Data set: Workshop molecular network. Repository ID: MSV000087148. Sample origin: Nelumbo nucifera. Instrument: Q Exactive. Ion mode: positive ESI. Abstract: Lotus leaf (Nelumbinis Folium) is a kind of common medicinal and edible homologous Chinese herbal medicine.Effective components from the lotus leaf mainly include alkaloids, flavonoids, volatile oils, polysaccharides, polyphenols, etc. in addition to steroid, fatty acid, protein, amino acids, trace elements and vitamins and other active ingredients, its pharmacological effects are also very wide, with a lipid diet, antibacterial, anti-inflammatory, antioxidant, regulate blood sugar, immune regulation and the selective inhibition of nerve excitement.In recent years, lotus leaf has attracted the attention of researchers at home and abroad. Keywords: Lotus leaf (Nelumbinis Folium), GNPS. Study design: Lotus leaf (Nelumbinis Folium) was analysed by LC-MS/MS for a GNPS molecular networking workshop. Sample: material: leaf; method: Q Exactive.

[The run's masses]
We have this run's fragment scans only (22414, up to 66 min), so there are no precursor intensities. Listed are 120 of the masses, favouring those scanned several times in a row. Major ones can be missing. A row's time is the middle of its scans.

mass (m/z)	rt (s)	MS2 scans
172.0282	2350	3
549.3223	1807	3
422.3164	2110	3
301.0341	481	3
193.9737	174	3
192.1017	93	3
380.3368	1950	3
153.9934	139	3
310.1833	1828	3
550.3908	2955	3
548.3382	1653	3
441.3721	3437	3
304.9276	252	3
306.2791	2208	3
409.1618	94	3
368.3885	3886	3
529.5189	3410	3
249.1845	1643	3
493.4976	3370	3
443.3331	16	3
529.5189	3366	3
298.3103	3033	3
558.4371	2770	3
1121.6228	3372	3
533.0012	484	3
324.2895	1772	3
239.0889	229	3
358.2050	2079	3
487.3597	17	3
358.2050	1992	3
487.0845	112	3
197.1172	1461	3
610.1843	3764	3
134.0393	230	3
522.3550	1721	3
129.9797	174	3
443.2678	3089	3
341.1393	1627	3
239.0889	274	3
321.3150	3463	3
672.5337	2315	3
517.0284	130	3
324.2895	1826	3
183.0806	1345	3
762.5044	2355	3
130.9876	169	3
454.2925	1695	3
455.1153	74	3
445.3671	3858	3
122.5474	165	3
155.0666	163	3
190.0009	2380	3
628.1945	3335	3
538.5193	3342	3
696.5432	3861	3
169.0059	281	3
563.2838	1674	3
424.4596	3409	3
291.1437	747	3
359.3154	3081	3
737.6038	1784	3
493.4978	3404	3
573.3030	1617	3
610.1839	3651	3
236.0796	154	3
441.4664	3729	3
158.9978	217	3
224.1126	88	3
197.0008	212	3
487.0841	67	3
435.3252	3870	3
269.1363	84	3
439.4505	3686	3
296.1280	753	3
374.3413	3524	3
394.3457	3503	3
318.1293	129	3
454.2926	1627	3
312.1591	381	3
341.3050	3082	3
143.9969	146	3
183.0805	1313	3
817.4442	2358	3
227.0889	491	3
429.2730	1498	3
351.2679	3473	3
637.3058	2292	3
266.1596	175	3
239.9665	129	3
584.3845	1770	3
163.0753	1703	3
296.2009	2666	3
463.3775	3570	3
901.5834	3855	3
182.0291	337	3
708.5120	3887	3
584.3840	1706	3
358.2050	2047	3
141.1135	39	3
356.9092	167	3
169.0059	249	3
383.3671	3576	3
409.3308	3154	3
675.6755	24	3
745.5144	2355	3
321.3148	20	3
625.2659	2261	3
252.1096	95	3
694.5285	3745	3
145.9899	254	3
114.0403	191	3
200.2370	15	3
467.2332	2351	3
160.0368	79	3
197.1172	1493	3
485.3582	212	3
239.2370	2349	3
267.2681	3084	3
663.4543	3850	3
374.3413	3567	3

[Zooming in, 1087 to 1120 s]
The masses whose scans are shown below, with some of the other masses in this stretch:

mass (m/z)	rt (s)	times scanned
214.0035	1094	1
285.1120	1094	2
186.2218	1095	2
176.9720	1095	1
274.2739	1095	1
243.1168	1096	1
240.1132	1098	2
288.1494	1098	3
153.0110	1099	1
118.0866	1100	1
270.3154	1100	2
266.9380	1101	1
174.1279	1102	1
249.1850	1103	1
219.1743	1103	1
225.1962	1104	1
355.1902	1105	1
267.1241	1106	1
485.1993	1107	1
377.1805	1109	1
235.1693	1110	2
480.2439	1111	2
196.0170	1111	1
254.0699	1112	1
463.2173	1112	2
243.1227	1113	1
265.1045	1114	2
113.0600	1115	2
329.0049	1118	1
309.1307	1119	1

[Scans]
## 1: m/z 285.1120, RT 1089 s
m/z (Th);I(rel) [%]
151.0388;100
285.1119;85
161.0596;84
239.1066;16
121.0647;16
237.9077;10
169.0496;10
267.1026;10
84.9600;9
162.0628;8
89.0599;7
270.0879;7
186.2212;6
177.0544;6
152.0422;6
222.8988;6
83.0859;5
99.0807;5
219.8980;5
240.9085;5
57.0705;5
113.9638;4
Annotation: Ion C17H17O4+, likely [M+H]+ of C17H16O4; structure open.
Structure candidates for C17H16O4 [M+H]+, most likely first: Isoliquiritigenin 4,4'-dimethyl ether, COc1ccc(C=CC(=O)c2ccc(OC)cc2O)cc1 (6%); COc1ccc(C2CC(=O)c3ccc(OC)cc3O2)cc1 (4%); none of these (90%)
Fragment ions: 285.1119 = C17H17O4+ (precursor); 267.1026 = C17H15O3+ (loss of H2O); 239.1066 = C16H15O2+ (loss of CH2O2); 177.0544 = C10H9O3+ (loss of C7H8O); 169.0496 = C8H9O4+ (loss of C9H8); 161.0596 = C10H9O2+ (loss of C7H8O2); 151.0388 = C8H7O3+ (loss of C9H10O); 121.0647 = C8H9O+ (loss of C9H8O3); 99.0807 = C6H11O+ (loss of C11H6O3); 83.0859 = C6H11+; 57.0705 = C4H9+

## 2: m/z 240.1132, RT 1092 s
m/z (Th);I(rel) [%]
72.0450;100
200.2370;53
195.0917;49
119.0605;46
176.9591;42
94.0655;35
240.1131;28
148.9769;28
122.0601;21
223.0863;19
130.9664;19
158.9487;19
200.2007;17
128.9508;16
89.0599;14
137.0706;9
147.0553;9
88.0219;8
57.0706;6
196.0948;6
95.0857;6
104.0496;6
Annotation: Ion C14H14N3O+, likely [M+H]+ of C14H13N3O; structure open.
Fragment ions: 240.1131 = C14H14N3O+ (precursor); 223.0863 = C14H11N2O+ (loss of NH3); 195.0917 = C13H11N2+ (loss of CH3NO); 147.0553 = C8H7N2O+ (loss of C6H7N); 137.0706 = C7H9N2O+ (loss of C7H5N); 122.0601 = C7H8NO+ (loss of C7H6N2); 119.0605 = C7H7N2+ (loss of C7H7NO); 104.0496 = C7H6N+ (loss of C7H8N2O); 94.0655 = C6H8N+ (loss of C8H6N2O); 72.0450 = C3H6NO+ (loss of C11H8N2); 57.0706 = C4H9+ (loss of C10H5N3O)

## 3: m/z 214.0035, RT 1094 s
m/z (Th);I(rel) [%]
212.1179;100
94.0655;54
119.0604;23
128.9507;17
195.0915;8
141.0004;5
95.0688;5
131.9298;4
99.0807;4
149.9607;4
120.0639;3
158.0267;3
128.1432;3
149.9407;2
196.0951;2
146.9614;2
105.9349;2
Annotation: No confident formula. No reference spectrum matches.

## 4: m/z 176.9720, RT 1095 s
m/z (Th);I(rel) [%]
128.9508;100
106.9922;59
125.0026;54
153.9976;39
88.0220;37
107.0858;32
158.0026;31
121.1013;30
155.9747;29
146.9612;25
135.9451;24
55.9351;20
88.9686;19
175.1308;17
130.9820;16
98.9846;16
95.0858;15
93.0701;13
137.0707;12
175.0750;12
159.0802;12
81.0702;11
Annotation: Mass differences fit CH2O to 146.9612. No confident formula. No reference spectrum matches.

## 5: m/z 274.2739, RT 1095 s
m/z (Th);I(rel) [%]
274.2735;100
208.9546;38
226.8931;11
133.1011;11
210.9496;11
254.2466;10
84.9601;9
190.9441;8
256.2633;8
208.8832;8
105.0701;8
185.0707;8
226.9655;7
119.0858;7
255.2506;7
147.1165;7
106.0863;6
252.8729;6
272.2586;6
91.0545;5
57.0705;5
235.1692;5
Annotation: The ion is C16H36NO2+.

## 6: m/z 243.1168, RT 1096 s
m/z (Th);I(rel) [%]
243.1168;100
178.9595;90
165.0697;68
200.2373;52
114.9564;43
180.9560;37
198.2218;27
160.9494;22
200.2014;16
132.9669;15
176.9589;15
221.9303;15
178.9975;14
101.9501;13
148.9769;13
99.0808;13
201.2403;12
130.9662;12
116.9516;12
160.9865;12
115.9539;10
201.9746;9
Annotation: The ion is C19H15+. This scan alone may not settle the call. Much of the strong signal is not assigned to this ion.

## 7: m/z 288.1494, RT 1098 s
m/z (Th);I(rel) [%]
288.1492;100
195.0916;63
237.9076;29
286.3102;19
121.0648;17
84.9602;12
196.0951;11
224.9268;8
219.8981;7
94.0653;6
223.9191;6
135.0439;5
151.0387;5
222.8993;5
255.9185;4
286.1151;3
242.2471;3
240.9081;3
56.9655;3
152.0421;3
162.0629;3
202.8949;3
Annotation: Ion C19H18N3+, likely [M+H]+ of C19H17N3; structure open.

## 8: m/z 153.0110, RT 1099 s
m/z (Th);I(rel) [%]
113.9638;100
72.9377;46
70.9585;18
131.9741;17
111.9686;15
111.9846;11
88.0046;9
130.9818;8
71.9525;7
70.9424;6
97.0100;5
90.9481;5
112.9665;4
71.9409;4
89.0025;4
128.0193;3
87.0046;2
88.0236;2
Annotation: Likely inorganic or metal-containing ion.

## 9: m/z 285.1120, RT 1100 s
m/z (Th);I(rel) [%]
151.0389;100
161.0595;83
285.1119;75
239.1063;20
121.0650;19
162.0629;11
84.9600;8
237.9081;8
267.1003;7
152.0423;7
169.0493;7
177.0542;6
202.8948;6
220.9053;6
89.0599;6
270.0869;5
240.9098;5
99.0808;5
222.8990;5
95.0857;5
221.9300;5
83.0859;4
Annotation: Ion C17H17O4+, likely [M+H]+ of C17H16O4; structure open.
Structure candidates for C17H16O4 [M+H]+, most likely first: Isoliquiritigenin 4,4'-dimethyl ether, COc1ccc(C=CC(=O)c2ccc(OC)cc2O)cc1 (6%); COc1ccc(C2CC(=O)c3ccc(OC)cc3O2)cc1 (4%); none of these (90%)
Fragment ions: 285.1119 = C17H17O4+ (precursor); 239.1063 = C16H15O2+ (loss of CH2O2); 177.0542 = C10H9O3+ (loss of C7H8O); 169.0493 = C8H9O4+ (loss of C9H8); 161.0595 = C10H9O2+ (loss of C7H8O2); 151.0389 = C8H7O3+ (loss of C9H10O); 121.0650 = C8H9O+ (loss of C9H8O3); 99.0808 = C6H11O+ (loss of C11H6O3); 95.0857 = C7H11+ (loss of C10H6O4); 83.0859 = C6H11+

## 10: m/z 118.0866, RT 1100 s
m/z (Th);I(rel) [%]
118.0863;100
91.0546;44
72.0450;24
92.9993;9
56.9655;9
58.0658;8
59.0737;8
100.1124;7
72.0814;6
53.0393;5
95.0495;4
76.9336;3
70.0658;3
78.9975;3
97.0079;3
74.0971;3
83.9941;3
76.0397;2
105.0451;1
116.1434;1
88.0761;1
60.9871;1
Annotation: Best ion formula, uncertain: C5H12NO2+.

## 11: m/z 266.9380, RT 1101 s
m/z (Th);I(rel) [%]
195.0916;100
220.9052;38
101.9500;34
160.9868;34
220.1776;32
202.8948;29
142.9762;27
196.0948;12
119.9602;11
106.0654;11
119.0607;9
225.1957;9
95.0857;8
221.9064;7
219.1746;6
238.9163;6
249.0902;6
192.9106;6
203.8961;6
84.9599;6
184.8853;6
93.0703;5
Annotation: No confident formula. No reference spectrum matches.

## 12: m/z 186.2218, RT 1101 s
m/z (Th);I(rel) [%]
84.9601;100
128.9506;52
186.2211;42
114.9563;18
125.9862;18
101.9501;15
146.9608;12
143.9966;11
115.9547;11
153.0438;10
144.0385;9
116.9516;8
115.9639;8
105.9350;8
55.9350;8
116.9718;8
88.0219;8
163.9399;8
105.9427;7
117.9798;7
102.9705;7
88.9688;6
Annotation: Likely inorganic or metal-containing ion.

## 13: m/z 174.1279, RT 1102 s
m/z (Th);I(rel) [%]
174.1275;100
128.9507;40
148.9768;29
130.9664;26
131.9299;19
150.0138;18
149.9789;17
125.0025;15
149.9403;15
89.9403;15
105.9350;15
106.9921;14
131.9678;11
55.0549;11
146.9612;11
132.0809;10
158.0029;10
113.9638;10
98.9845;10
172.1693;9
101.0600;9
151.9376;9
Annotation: Mass differences fit C3H6 to 132.0809. Fragments with one fitting formula: 132.0809 C9H10N+. No confident formula. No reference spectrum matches.

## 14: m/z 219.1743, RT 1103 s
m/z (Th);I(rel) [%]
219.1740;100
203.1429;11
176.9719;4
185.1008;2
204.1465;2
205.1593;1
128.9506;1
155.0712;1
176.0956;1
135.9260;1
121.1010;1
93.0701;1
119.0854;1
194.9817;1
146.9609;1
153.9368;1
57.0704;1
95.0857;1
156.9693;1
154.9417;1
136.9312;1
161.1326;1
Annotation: The ion is C15H23O+.
Structure candidates for C15H24O2 [M+H-H2O]+, most likely first: 3,5-Di-tert-butyl-4-hydroxybenzyl alcohol, CC(C)(C)c1cc(CO)cc(C(C)(C)C)c1O (29%); 2,6-di-tert-butyl-4-methoxyphenol, COc1cc(C(C)(C)C)c(O)c(C(C)(C)C)c1 (5%); none of these (66%)
Fragment ions: 219.1740 = C15H23O+ (precursor); 205.1593 = C14H21O+ (loss of CH2); 203.1429 = C14H19O+ (loss of CH4); 161.1326 = C12H17+ (loss of C3H6O); 121.1010 = C9H13+ (loss of C6H10O); 119.0854 = C9H11+ (loss of C6H12O); 95.0857 = C7H11+ (loss of C8H12O); 93.0701 = C7H9+ (loss of C8H14O); 57.0704 = C4H9+ (loss of C11H14O)

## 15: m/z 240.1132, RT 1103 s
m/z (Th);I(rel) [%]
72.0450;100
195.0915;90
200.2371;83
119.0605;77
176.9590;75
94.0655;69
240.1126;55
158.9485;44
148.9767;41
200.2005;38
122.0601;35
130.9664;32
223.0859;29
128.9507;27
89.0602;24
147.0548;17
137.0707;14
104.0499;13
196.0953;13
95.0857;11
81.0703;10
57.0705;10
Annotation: Ion C14H14N3O+, likely [M+H]+ of C14H13N3O; structure open.
Fragment ions: 240.1126 = C14H14N3O+ (precursor); 223.0859 = C14H11N2O+ (loss of NH3); 195.0915 = C13H11N2+ (loss of CH3NO); 147.0548 = C8H7N2O+ (loss of C6H7N); 137.0707 = C7H9N2O+ (loss of C7H5N); 122.0601 = C7H8NO+ (loss of C7H6N2); 119.0605 = C7H7N2+ (loss of C7H7NO); 104.0499 = C7H6N+ (loss of C7H8N2O); 94.0655 = C6H8N+ (loss of C8H6N2O); 81.0703 = C6H9+ (loss of C8H5N3O); 72.0450 = C3H6NO+ (loss of C11H8N2); 57.0705 = C4H9+ (loss of C10H5N3O)

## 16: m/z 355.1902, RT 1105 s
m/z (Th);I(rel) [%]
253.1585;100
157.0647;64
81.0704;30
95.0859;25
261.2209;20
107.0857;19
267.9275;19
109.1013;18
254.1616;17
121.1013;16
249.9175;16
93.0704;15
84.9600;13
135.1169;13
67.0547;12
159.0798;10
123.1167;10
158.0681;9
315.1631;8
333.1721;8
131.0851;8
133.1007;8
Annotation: Ion C22H27O4+, likely [M+H]+ of C22H26O4; structure open.
Structure candidates for C22H26O4 [M+H]+, most likely first: CC(=O)Oc1ccc2c(c1)CCC1C2=CCC2(C)C(OC(C)=O)CCC12 (34%); none of these (66%)
Fragment ions: 253.1585 = C18H21O+ (loss of C4H6O3); 159.0798 = C11H11O+ (loss of C11H16O3); 157.0647 = C11H9O+ (loss of C11H18O3); 135.1169 = C10H15+; 133.1007 = C10H13+; 131.0851 = C10H11+; 123.1167 = C9H15+; 121.1013 = C9H13+; 109.1013 = C8H13+; 107.0857 = C8H11+; 95.0859 = C7H11+; 93.0704 = C7H9+; 81.0704 = C6H9+; 67.0547 = C5H7+

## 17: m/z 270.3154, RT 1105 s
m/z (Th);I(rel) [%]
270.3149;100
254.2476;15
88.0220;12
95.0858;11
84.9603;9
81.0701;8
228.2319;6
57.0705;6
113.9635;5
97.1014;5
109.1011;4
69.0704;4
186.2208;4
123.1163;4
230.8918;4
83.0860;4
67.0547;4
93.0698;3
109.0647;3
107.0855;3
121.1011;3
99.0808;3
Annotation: Best ion formula, uncertain: C18H40N+.

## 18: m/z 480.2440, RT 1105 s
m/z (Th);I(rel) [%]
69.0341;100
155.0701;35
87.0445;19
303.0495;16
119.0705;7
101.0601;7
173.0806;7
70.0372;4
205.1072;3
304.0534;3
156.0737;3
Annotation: Ion C21H38NO11+, likely [M+NH4]+ of C21H34O11; structure open. Likely class: Carboxylic acids and derivatives.
Structure candidates for C21H34O11 [M+NH4]+, most likely first: COC(=O)CC(C)OC(=O)CC(C)OC(=O)CC(C)OC(=O)CC(C)OC(=O)CC(C)O (in silico) (20%); none of these (80%)
Fragment ions: 173.0806 = C8H13O4+; 155.0701 = C8H11O3+; 119.0705 = C5H11O3+; 101.0601 = C5H9O2+; 87.0445 = C4H7O2+; 69.0341 = C4H5O+

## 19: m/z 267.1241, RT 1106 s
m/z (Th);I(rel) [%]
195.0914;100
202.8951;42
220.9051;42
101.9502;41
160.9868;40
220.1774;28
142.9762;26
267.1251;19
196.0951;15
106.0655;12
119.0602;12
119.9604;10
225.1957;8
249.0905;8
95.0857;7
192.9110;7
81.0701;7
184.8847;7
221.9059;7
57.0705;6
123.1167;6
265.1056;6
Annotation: Fragments with one fitting formula: 123.1167 C9H15+, 119.0602 C7H7N2+, 106.0655 C7H8N+, 95.0857 C7H11+, 81.0701 C6H9+. No confident formula. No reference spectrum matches.

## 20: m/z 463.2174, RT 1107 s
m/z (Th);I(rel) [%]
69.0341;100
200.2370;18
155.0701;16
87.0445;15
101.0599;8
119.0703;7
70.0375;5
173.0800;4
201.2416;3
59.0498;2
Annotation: Elutes with scan 18, and together they fit one molecule, C21H34O11, as [M+NH4]+ there and [M+H]+ here. So this ion is probably C21H35O11+.
Fragment ions: 155.0701 = C8H11O3+; 119.0703 = C5H11O3+; 101.0599 = C5H9O2+; 87.0445 = C4H7O2+; 69.0341 = C4H5O+

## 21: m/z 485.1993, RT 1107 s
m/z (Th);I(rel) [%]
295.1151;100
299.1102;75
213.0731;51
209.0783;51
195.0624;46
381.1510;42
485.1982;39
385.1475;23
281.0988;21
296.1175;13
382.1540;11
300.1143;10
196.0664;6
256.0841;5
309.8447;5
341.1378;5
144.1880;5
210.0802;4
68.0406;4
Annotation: Elutes with scan 18, and together they fit one molecule, C21H34O11, as [M+NH4]+ there and [M+Na]+ here. So this ion is probably C21H34NaO11+.
Structure candidates for C21H34O11 [M+Na]+, most likely first: COC(=O)CC(C)OC(=O)CC(C)OC(=O)CC(C)OC(=O)CC(C)OC(=O)CC(C)O (in silico) (23%); none of these (77%)
Fragment ions: 485.1982 = C21H34NaO11+ (precursor); 385.1475 = C16H26NaO9+ (loss of C5H8O2); 341.1378 = C20H21O5+; 299.1102 = C12H20NaO7+ (loss of C9H14O4); 295.1151 = C13H20NaO6+ (loss of C8H14O5); 213.0731 = C8H14NaO5+; 209.0783 = C9H14NaO4+; 195.0624 = C8H12NaO4+

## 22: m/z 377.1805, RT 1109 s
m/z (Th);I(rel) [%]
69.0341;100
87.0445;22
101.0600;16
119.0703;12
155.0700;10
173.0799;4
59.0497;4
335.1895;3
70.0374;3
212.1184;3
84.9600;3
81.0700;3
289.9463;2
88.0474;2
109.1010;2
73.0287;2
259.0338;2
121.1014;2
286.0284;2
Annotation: Ion C17H29O9+, likely [M+H]+ of C17H28O9; structure open.
Structure candidates for C17H28O9 [M+H]+, most likely first: COC(=O)CC(C)OC(=O)CC(C)OC(=O)CC(C)OC(=O)CC(C)O (in silico) (15%); COC(C)CC(=O)OC(C)CC(=O)OC(C)CC(=O)OC(C)CC(=O)O (in silico) (3%); none of these (82%)
Fragment ions: 155.0700 = C8H11O3+; 119.0703 = C5H11O3+; 101.0600 = C5H9O2+; 87.0445 = C4H7O2+; 69.0341 = C4H5O+

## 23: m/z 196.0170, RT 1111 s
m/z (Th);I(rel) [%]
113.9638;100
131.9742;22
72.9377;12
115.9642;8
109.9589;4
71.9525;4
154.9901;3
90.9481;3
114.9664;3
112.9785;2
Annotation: Likely inorganic or metal-containing ion.

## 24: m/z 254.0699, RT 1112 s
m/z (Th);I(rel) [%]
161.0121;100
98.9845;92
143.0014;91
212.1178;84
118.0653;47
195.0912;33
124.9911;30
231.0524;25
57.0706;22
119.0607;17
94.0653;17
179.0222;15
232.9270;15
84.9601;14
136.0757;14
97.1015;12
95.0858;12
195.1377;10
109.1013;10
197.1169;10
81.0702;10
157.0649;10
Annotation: Fragments with one fitting formula: 136.0757 C8H10NO+, 119.0607 C7H7N2+, 118.0653 C8H8N+, 109.1013 C8H13+, 97.1015 C7H13+, 95.0858 C7H11+, 94.0653 C6H8N+, 81.0702 C6H9+. No confident formula. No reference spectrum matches.

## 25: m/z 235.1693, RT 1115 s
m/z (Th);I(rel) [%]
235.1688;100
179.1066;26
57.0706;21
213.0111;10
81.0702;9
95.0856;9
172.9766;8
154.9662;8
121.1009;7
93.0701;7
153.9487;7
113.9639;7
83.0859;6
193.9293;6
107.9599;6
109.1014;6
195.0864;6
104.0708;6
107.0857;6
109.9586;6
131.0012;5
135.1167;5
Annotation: The ion is C15H23O2+.
Fragment ions: 235.1688 = C15H23O2+ (precursor); 179.1066 = C11H15O2+ (loss of C4H8); 135.1167 = C10H15+ (loss of C5H8O2); 121.1009 = C9H13+ (loss of C6H10O2); 109.1014 = C8H13+ (loss of C7H10O2); 107.0857 = C8H11+ (loss of C7H12O2); 95.0856 = C7H11+ (loss of C8H12O2); 93.0701 = C7H9+ (loss of C8H14O2); 83.0859 = C6H11+ (loss of C9H12O2); 81.0702 = C6H9+ (loss of C9H14O2); 57.0706 = C4H9+ (loss of C11H14O2)

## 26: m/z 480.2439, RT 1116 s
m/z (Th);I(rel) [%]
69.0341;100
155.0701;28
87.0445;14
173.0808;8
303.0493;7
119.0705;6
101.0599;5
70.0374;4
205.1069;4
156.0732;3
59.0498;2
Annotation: Ion C21H38NO11+, likely [M+NH4]+ of C21H34O11; structure open.
Structure candidates for C21H34O11 [M+NH4]+, most likely first: COC(=O)CC(C)OC(=O)CC(C)OC(=O)CC(C)OC(=O)CC(C)OC(=O)CC(C)O (in silico) (20%); none of these (80%)
Fragment ions: 173.0808 = C8H13O4+; 155.0701 = C8H11O3+; 119.0705 = C5H11O3+; 101.0599 = C5H9O2+; 87.0445 = C4H7O2+; 69.0341 = C4H5O+

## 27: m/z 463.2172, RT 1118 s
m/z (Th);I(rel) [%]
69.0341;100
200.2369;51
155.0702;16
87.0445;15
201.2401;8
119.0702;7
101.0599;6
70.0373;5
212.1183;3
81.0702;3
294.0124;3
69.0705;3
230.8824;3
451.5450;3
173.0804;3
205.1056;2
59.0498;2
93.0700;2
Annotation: This mass peaks at the same time as that of scan 18, and together they fit one molecule, C21H34O11, as [M+NH4]+ there and [M+H]+ here. The ion is then C21H35O11+.
Fragment ions: 155.0702 = C8H11O3+; 119.0702 = C5H11O3+; 101.0599 = C5H9O2+; 87.0445 = C4H7O2+; 69.0341 = C4H5O+

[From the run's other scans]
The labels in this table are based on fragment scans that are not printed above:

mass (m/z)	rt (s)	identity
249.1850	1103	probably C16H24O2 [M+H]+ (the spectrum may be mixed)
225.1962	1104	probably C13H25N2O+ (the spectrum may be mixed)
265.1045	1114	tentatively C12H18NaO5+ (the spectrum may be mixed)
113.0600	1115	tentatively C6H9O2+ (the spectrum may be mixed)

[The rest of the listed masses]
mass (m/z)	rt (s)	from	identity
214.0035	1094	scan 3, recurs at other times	no label (perhaps background, or a peak's tail)
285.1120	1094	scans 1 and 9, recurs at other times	probably C17H16O4 [M+H]+ (perhaps background, or a peak's tail)
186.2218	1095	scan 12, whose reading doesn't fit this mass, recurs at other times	no label (perhaps background, or a peak's tail)
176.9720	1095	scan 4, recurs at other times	no label (perhaps background, or a peak's tail)
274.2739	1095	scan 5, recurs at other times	probably C16H36NO2+ (perhaps background, or a peak's tail)
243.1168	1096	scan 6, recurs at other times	probably C19H15+ (the spectrum may be mixed) (perhaps background, or a peak's tail)
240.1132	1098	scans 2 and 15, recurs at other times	probably C14H13N3O [M+H]+ (perhaps background, or a peak's tail)
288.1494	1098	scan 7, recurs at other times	probably C19H17N3 [M+H]+ (perhaps background, or a peak's tail)
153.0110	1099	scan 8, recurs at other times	probably an inorganic or metal-containing ion (perhaps background, or a peak's tail)
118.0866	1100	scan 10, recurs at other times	tentatively C5H12NO2+ (perhaps background, or a peak's tail)
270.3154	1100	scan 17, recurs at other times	tentatively C18H40N+ (perhaps background, or a peak's tail)
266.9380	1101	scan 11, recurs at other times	no label (perhaps background, or a peak's tail)
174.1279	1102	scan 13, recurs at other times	no label (perhaps background, or a peak's tail)
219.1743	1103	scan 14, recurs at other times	C15H23O+ (perhaps background, or a peak's tail)
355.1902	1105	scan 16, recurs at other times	probably C22H26O4 [M+H]+ (perhaps background, or a peak's tail)
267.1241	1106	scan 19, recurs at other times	no label (perhaps background, or a peak's tail)
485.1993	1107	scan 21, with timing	probably [M+Na]+ of the molecule that gives 480.2439 (C21H34O11)
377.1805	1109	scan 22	probably C17H28O9 [M+H]+
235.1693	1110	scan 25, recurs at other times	C15H23O2+ (perhaps background, or a peak's tail)
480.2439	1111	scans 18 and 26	probably C21H34O11 [M+NH4]+
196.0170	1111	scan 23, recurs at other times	probably an inorganic or metal-containing ion (perhaps background, or a peak's tail)
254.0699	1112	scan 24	no label
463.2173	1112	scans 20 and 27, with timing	probably [M+H]+ of the molecule that gives 480.2439 (C21H34O11)
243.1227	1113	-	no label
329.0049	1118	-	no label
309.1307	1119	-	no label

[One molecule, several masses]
- At 1111 s, 3 masses probably come from one molecule, C21H34O11: 480.2439 [M+NH4]+, 463.2173 [M+H]+ and 485.1993 [M+Na]+.